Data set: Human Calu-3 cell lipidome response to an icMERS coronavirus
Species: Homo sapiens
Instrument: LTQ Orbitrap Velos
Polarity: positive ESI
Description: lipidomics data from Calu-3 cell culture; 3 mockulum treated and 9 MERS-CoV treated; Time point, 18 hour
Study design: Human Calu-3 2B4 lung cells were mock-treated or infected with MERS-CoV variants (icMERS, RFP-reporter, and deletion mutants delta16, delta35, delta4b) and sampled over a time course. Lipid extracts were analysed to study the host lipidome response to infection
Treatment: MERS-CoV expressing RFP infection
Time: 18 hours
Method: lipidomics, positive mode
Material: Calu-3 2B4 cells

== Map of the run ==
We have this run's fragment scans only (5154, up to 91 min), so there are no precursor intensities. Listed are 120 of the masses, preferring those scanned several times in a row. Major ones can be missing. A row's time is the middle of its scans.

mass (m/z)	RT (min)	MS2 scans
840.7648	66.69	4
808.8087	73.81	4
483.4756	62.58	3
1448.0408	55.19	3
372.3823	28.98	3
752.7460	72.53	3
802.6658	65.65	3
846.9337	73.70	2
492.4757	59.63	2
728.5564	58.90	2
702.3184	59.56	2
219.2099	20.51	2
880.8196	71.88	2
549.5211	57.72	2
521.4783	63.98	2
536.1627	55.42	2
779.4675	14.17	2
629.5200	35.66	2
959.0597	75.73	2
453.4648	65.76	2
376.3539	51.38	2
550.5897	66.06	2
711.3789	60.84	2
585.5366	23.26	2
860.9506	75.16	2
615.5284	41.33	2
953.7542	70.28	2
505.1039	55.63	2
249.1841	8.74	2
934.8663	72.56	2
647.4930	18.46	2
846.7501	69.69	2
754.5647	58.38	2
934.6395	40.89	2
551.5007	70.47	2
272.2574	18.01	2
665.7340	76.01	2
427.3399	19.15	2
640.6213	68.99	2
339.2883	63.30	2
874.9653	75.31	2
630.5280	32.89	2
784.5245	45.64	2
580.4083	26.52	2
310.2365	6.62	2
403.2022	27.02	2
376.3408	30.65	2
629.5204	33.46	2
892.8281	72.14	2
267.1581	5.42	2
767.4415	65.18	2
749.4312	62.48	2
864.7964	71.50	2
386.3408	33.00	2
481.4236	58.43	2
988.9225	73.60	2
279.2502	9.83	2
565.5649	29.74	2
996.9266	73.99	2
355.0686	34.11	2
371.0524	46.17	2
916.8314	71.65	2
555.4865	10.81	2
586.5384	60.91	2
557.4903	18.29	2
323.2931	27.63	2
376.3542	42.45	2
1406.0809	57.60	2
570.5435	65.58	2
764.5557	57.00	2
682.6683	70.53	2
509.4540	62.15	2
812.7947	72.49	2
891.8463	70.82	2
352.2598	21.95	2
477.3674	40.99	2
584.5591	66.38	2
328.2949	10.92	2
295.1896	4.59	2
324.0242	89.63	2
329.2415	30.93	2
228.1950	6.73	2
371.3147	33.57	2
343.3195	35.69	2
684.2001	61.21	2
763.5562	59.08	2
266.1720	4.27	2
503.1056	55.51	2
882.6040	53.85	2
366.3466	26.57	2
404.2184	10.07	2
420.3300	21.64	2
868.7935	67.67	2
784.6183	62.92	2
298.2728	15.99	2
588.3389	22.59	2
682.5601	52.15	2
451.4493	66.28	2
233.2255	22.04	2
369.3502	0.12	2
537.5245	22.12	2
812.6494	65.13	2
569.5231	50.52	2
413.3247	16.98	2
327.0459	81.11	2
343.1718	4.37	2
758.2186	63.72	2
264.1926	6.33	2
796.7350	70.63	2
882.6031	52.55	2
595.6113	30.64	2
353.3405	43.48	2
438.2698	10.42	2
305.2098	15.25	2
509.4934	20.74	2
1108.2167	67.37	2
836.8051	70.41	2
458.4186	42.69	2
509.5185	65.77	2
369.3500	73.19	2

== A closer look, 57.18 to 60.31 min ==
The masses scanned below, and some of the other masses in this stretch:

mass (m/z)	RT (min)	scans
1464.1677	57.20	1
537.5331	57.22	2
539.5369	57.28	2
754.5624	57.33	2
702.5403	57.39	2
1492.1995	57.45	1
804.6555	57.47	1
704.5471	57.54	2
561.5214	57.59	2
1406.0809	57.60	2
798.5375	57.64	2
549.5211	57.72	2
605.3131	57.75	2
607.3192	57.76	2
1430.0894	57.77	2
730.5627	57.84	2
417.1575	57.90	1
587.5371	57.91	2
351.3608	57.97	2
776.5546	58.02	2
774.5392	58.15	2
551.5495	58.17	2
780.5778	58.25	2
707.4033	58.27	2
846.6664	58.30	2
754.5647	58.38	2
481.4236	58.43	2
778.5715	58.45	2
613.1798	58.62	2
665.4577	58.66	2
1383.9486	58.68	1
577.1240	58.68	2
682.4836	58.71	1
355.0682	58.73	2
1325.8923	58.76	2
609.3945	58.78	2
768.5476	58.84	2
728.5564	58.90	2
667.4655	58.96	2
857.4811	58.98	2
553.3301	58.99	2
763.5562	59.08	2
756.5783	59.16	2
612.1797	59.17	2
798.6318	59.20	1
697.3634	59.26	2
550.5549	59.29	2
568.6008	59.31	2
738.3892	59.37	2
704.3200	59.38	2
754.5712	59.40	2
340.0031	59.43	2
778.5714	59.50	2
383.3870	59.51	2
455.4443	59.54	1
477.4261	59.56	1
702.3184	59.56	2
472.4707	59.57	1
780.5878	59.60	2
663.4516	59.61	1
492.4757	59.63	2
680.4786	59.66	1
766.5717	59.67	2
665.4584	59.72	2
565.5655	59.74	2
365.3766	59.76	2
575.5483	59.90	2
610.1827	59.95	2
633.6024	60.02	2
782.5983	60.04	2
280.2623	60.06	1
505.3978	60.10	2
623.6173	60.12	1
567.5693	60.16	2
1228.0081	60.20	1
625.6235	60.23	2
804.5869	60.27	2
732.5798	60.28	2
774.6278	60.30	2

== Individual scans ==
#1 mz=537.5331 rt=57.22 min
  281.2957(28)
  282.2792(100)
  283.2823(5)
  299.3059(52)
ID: Tentatively N-[2-(hexadecanoylamino)ethyl]hexadecanamide, CCCCCCCCCCCCCCCC(=O)NCCNC(=O)CCCCCCCCCCCCCCC or a related isomer (C34H68N2O2, [M+H]+). Estimated probability 0.68. Likely class: Fatty Acyls.
Peaks: 281.2957: C18H37N2+; 282.2792: C18H36NO+; 299.3059: C18H39N2O+

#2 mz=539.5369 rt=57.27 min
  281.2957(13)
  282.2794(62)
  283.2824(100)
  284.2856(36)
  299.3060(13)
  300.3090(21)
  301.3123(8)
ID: Ion formula probably C34H69N2O2+. What was isolated is the M+2 isotope of that ion.

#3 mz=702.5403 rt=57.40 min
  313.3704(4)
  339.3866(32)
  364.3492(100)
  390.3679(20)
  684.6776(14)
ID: Composition C39H77NO7P+; not identified further. A better scan would help confirm this. Some main peaks are unassigned, so the spectrum may be mixed.

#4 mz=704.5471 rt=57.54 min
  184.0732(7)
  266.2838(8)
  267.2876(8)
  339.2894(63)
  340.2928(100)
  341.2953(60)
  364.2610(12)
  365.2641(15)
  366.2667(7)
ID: Ion formula probably C39H77NO7P+. Estimated probability 0.89. Likely class: Glycerophospholipids. What was isolated is the M+2 isotope of that ion.

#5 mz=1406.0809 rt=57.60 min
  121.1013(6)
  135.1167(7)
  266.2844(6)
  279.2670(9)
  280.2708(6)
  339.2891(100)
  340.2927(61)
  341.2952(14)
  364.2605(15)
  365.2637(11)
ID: By mass alone: 135.1167 C10H15+, 121.1013 C9H13+.

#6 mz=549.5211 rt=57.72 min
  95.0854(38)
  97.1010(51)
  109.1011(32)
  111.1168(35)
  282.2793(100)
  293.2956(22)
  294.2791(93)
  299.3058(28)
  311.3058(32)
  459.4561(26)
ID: By mass alone: 111.1168 C8H15+, 109.1011 C8H13+, 97.1010 C7H13+, 95.0854 C7H11+.

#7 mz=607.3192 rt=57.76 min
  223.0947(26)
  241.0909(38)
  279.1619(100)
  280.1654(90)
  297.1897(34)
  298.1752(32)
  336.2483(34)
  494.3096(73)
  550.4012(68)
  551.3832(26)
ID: Ion formula probably C33H51O6P2+. What was isolated is the M+2 isotope of that ion.

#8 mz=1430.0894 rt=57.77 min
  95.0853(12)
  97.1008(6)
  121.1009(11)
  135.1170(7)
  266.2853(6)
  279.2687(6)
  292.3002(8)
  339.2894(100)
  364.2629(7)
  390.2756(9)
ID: By mass alone: 135.1170 C10H15+, 121.1009 C9H13+, 97.1008 C7H13+, 95.0853 C7H11+.

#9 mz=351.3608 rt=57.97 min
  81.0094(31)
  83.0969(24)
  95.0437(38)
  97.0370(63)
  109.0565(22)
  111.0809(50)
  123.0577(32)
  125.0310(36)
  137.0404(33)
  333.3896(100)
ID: Ion formula probably C24H47O+. A better scan would help confirm this. Some main peaks are unassigned, so the spectrum may be mixed.

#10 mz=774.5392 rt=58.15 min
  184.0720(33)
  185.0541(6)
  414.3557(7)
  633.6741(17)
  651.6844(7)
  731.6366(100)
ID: Ion formula probably C45H77NO7P+. Some main peaks are unassigned, so the spectrum may be mixed.

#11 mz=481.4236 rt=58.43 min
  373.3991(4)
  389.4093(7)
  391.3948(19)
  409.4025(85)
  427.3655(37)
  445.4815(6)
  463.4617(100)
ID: Composition C30H57O4+; not identified further. A better scan would help confirm this. Some main peaks are unassigned, so the spectrum may be mixed.

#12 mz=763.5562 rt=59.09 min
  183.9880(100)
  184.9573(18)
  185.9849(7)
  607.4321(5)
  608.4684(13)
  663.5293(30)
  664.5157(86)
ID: A weak lead: PS O-34:2, C40H76NO9P, [M+NH4]+. Estimated probability 0.51.
Peaks: 607.4321: C32H64O8P+ (loss of C8H16N2O); 663.5293: C39H71N2O6+

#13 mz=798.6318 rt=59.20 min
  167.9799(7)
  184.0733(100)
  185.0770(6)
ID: [M+H]+ of PC O-38:3, C46H88NO7P (rule-based lipid annotation).
Peaks: 184.0733: C5H15NO4P+

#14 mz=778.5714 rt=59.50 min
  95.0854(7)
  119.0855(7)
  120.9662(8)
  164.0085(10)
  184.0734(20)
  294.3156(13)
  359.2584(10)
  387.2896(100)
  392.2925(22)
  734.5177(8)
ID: Composition C45H81NO7P+; not identified further. Estimated probability 1.00.
Peaks: 95.0854: C7H11+; 119.0855: C9H11+; 184.0734: C5H15NO4P+; 294.3156: C20H40N+; 359.2584: C23H35O3+; 387.2896: C25H39O3+; 392.2925: C20H43NO4P+

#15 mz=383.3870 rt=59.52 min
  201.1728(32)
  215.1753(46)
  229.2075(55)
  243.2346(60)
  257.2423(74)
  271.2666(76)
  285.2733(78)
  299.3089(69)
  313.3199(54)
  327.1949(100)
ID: Ion formula probably C25H51O2+. A better scan would help confirm this. Some main peaks are unassigned, so the spectrum may be mixed.

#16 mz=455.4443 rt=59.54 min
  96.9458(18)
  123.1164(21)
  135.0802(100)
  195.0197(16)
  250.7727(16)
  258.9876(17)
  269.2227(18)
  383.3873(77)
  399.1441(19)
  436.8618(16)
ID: Ion formula probably C29H59O3+.

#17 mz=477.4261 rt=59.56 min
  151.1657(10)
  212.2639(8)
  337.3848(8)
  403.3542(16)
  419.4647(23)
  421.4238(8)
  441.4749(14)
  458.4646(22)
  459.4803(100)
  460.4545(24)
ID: Ion formula probably C29H58NaO3+. Another ion of the same compound would help confirm this.

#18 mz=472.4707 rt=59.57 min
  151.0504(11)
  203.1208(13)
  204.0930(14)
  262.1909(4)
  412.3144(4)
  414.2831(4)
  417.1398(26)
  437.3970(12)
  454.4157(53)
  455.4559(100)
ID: Ion formula probably C29H62NO3+. A better scan would help confirm this. Some main peaks are unassigned, so the spectrum may be mixed.

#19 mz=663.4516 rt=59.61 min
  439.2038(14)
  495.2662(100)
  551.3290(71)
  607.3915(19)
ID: [M+H]+ of C42H63O4P; probably Tris(2,4-di-tert-butylphenyl)phosphate, CC(C)(C)c1ccc(OP(=O)(Oc2ccc(C(C)(C)C)cc2C(C)(C)C)Oc2ccc(C(C)(C)C)cc2C(C)(C)C)c(C(C)(C)C)c1 or a near isomer. Estimated probability 0.75. Likely class: Organic phosphoric acids and derivatives.
Chance of each structure for C42H63O4P [M+H]+: Tris(2,4-di-tert-butylphenyl)phosphate, CC(C)(C)c1ccc(OP(=O)(Oc2ccc(C(C)(C)C)cc2C(C)(C)C)Oc2ccc(C(C)(C)C)cc2C(C)(C)C)c(C(C)(C)C)c1 (0.40); tris(3,5-ditert-butylphenyl) phosphate, CC(C)(C)c1cc(OP(=O)(Oc2cc(C(C)(C)C)cc(C(C)(C)C)c2)Oc2cc(C(C)(C)C)cc(C(C)(C)C)c2)cc(C(C)(C)C)c1 (0.04); none of these (0.56)
Peaks: 439.2038: C26H32O4P+; 495.2662: C30H40O4P+ (loss of C12H24); 551.3290: C34H48O4P+ (loss of C8H16); 607.3915: C38H56O4P+ (loss of C4H8)

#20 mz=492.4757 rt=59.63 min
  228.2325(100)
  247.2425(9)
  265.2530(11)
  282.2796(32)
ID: Ion C32H62NO2+, likely [M+H]+ of C32H61NO2; structure open. Estimated probability 0.80. Likely class: Fatty Acyls.
Chance of each structure for C32H61NO2 [M+H]+: CCCCCCCCC=CCCCCCCCC(=O)NC(=O)CCCCCCCCCCCCC (in silico) (0.20); none of these (0.80)
Peaks: 228.2325: C14H30NO+; 247.2425: C18H31+; 265.2530: C18H33O+; 282.2796: C18H36NO+

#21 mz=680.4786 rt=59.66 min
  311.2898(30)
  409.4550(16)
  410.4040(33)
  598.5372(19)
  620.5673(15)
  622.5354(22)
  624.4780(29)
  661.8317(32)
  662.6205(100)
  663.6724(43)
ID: Ion formula probably C42H67NO4P+. Another ion of the same compound would help confirm this.

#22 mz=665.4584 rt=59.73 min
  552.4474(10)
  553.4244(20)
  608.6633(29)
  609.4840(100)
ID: Ion formula probably C42H64O4P+. What was isolated is the M+2 isotope of that ion.

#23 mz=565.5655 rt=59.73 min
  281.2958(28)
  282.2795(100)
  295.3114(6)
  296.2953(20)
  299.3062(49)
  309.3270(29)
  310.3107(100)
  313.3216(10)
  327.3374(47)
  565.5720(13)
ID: [M+H]+ of C36H72N2O2; probably N-[2-(hexadecanoylamino)ethyl]octadecanamide, CCCCCCCCCCCCCCCCCC(=O)NCCNC(=O)CCCCCCCCCCCCCCC or a near isomer. Estimated probability 0.73. Likely class: Fatty Acyls.
Peaks: 281.2958: C18H37N2+; 282.2795: C18H36NO+; 295.3114: C19H39N2+; 296.2953: C19H38NO+; 299.3062: C18H39N2O+; 309.3270: C20H41N2+; 310.3107: C20H40NO+; 313.3216: C19H41N2O+; 327.3374: C20H43N2O+; 565.5720: C36H73N2O2+ precursor

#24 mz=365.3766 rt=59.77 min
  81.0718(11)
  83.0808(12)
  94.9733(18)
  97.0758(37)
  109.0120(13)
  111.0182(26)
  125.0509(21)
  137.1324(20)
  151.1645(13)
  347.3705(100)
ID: Composition C25H49O+; not identified further. A better scan would help confirm this. Some main peaks are unassigned, so the spectrum may be mixed.

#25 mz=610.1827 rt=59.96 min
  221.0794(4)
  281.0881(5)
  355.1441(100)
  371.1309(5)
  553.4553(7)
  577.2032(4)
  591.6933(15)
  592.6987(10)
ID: Likely siloxane background ion. A better scan would help confirm this. Estimated probability 0.93.

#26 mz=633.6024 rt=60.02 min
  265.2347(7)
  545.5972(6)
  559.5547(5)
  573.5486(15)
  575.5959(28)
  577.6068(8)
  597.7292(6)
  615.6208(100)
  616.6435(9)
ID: Likely inorganic or metal-containing ion. Estimated probability 0.65.

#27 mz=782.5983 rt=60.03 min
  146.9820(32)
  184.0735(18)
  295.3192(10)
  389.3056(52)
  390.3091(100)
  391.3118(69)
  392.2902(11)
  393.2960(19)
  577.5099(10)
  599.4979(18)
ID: Ion formula probably C45H85NO7P+. A better scan would help confirm this.

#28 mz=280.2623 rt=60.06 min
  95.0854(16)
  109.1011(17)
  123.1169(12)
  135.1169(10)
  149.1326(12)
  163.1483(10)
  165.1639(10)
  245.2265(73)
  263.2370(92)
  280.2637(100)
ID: Composition C18H34NO+; not identified further. Estimated probability 1.00.
Peaks: 95.0854: C7H11+ (loss of C11H23NO); 109.1011: C8H13+ (loss of C10H21NO); 123.1169: C9H15+ (loss of C9H19NO); 135.1169: C10H15+ (loss of C8H19NO); 149.1326: C11H17+ (loss of C7H17NO); 163.1483: C12H19+ (loss of C6H15NO); 165.1639: C12H21+ (loss of C6H13NO); 245.2265: C18H29+ (loss of H2O + NH3); 263.2370: C18H31O+ (loss of NH3); 280.2637: C18H34NO+ precursor

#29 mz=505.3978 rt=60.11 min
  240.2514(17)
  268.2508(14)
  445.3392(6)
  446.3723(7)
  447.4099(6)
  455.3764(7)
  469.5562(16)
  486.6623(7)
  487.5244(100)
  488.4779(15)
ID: Ion formula probably C30H53N2O4+. A better scan would help confirm this.

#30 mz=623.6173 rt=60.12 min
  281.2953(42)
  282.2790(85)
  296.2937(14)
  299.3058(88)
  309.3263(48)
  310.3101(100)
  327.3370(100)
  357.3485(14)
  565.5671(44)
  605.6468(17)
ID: Ion formula probably C38H79N4O2+. A better scan would help confirm this. Estimated probability 0.72.
Chance of each structure for C38H78N4O2 [M+H]+: CCCCCCCCCCCCCCCC(=O)NCCNCCNCCNC(=O)CCCCCCCCCCCCCCC (0.27); none of these (0.73)
Peaks: 281.2953: C18H37N2+; 282.2790: C18H36NO+; 299.3058: C18H39N2O+; 309.3263: C20H41N2+; 310.3101: C20H40NO+; 327.3370: C20H43N2O+; 357.3485: C21H45N2O2+; 565.5671: C36H73N2O2+ (loss of C2H6N2)

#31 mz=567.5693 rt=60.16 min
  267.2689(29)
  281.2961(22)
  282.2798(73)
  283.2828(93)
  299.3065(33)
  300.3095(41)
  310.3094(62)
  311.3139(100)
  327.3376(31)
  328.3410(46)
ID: Composition C36H73N2O2+; not identified further. What was isolated is the M+2 isotope of that ion.

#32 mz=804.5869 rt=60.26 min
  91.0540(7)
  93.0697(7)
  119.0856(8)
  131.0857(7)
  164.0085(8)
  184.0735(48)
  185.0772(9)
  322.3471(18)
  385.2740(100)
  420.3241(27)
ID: Composition C47H83NO7P+; not identified further. Estimated probability 1.00. Likely class: Glycerophospholipids.
Peaks: 91.0540: C7H7+; 93.0697: C7H9+; 119.0856: C9H11+; 131.0857: C10H11+; 184.0735: C5H15NO4P+; 322.3471: C22H44N+; 385.2740: C25H37O3+; 420.3241: C22H47NO4P+

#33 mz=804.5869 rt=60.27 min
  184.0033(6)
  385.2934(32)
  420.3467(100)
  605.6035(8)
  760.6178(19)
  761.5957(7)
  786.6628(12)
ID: Composition C47H83NO7P+; not identified further. Estimated probability 0.98. Likely class: Glycerophospholipids. A better scan would help confirm this.
Peaks: 420.3467: C26H46NO3+; 605.6035: C44H77+ (loss of C3H6NO7P)

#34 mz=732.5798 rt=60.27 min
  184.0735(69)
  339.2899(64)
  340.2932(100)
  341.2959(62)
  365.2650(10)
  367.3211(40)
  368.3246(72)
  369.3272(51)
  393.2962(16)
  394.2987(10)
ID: Not annotated.

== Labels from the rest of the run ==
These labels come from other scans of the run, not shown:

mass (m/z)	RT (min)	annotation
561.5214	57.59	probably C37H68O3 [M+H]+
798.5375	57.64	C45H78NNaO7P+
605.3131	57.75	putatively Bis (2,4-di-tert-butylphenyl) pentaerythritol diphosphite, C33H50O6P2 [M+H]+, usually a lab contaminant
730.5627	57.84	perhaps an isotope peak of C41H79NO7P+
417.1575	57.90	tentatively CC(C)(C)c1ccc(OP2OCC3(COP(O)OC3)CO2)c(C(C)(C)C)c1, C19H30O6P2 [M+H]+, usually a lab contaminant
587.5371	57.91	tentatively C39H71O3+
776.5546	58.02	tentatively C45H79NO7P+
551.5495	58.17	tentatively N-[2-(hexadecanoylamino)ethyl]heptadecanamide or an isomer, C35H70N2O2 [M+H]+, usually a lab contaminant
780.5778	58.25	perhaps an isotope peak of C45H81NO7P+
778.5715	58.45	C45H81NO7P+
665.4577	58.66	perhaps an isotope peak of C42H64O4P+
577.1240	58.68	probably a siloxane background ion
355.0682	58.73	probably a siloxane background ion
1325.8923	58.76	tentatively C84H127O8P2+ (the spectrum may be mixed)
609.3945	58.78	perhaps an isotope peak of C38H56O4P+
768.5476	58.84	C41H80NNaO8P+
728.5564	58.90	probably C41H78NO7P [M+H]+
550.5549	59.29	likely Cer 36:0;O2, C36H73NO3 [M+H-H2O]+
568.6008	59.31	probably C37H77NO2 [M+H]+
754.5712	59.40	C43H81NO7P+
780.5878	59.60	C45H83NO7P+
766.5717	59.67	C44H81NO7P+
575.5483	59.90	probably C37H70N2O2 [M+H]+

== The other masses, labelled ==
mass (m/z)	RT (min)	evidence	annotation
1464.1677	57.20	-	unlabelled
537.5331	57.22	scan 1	tentatively N-[2-(hexadecanoylamino)ethyl]hexadecanamide or an isomer, C34H68N2O2 [M+H]+, usually a lab contaminant
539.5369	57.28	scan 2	perhaps an isotope peak of C34H69N2O2+
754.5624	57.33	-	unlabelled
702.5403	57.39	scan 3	probably C39H77NO7P+ (the spectrum may be mixed)
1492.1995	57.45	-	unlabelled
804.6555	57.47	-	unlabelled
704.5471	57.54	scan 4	perhaps an isotope peak of C39H77NO7P+
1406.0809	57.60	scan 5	unlabelled
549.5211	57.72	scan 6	unlabelled
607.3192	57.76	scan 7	perhaps an isotope peak of C33H51O6P2+
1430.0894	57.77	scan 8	unlabelled
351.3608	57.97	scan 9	tentatively C24H47O+ (the spectrum may be mixed)
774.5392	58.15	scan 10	tentatively C45H77NO7P+ (the spectrum may be mixed)
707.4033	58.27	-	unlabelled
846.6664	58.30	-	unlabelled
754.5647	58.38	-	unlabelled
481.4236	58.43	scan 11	probably C30H57O4+ (the spectrum may be mixed)
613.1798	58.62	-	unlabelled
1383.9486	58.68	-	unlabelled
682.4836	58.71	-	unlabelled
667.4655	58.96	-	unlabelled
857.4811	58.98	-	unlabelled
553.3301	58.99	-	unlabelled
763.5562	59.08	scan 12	tentatively PS O-34:2, C40H76NO9P [M+NH4]+
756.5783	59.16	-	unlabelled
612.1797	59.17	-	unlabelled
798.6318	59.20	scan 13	PC O-38:3, C46H88NO7P [M+H]+
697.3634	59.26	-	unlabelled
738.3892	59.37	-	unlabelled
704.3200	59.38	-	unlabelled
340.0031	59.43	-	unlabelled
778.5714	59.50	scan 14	C45H81NO7P+
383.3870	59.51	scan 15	tentatively C25H51O2+ (the spectrum may be mixed)
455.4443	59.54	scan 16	tentatively C29H59O3+
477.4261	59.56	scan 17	tentatively C29H58NaO3+
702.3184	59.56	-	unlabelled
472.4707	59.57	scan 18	tentatively C29H62NO3+ (the spectrum may be mixed)
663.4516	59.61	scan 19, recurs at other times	likely Tris(2,4-di-tert-butylphenyl)phosphate or an isomer, C42H63O4P [M+H]+, usually a lab contaminant (perhaps background, or a peak's tail)
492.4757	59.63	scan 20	probably C32H61NO2 [M+H]+
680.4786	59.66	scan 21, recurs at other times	tentatively C42H67NO4P+ (perhaps background, or a peak's tail)
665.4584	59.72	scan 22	perhaps an isotope peak of C42H64O4P+
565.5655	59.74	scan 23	likely N-[2-(hexadecanoylamino)ethyl]octadecanamide or an isomer, C36H72N2O2 [M+H]+, usually a lab contaminant
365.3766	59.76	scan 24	probably C25H49O+ (the spectrum may be mixed)
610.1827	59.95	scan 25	probably a siloxane background ion
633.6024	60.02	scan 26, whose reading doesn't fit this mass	unlabelled
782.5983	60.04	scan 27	tentatively C45H85NO7P+
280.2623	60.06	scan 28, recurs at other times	C18H34NO+ (perhaps background, or a peak's tail)
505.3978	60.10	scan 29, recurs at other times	tentatively C30H53N2O4+ (perhaps background, or a peak's tail)
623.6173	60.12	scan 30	tentatively C38H79N4O2+
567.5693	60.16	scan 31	perhaps an isotope peak of C36H73N2O2+
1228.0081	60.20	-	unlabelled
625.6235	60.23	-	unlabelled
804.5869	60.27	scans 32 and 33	C47H83NO7P+
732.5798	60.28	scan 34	unlabelled
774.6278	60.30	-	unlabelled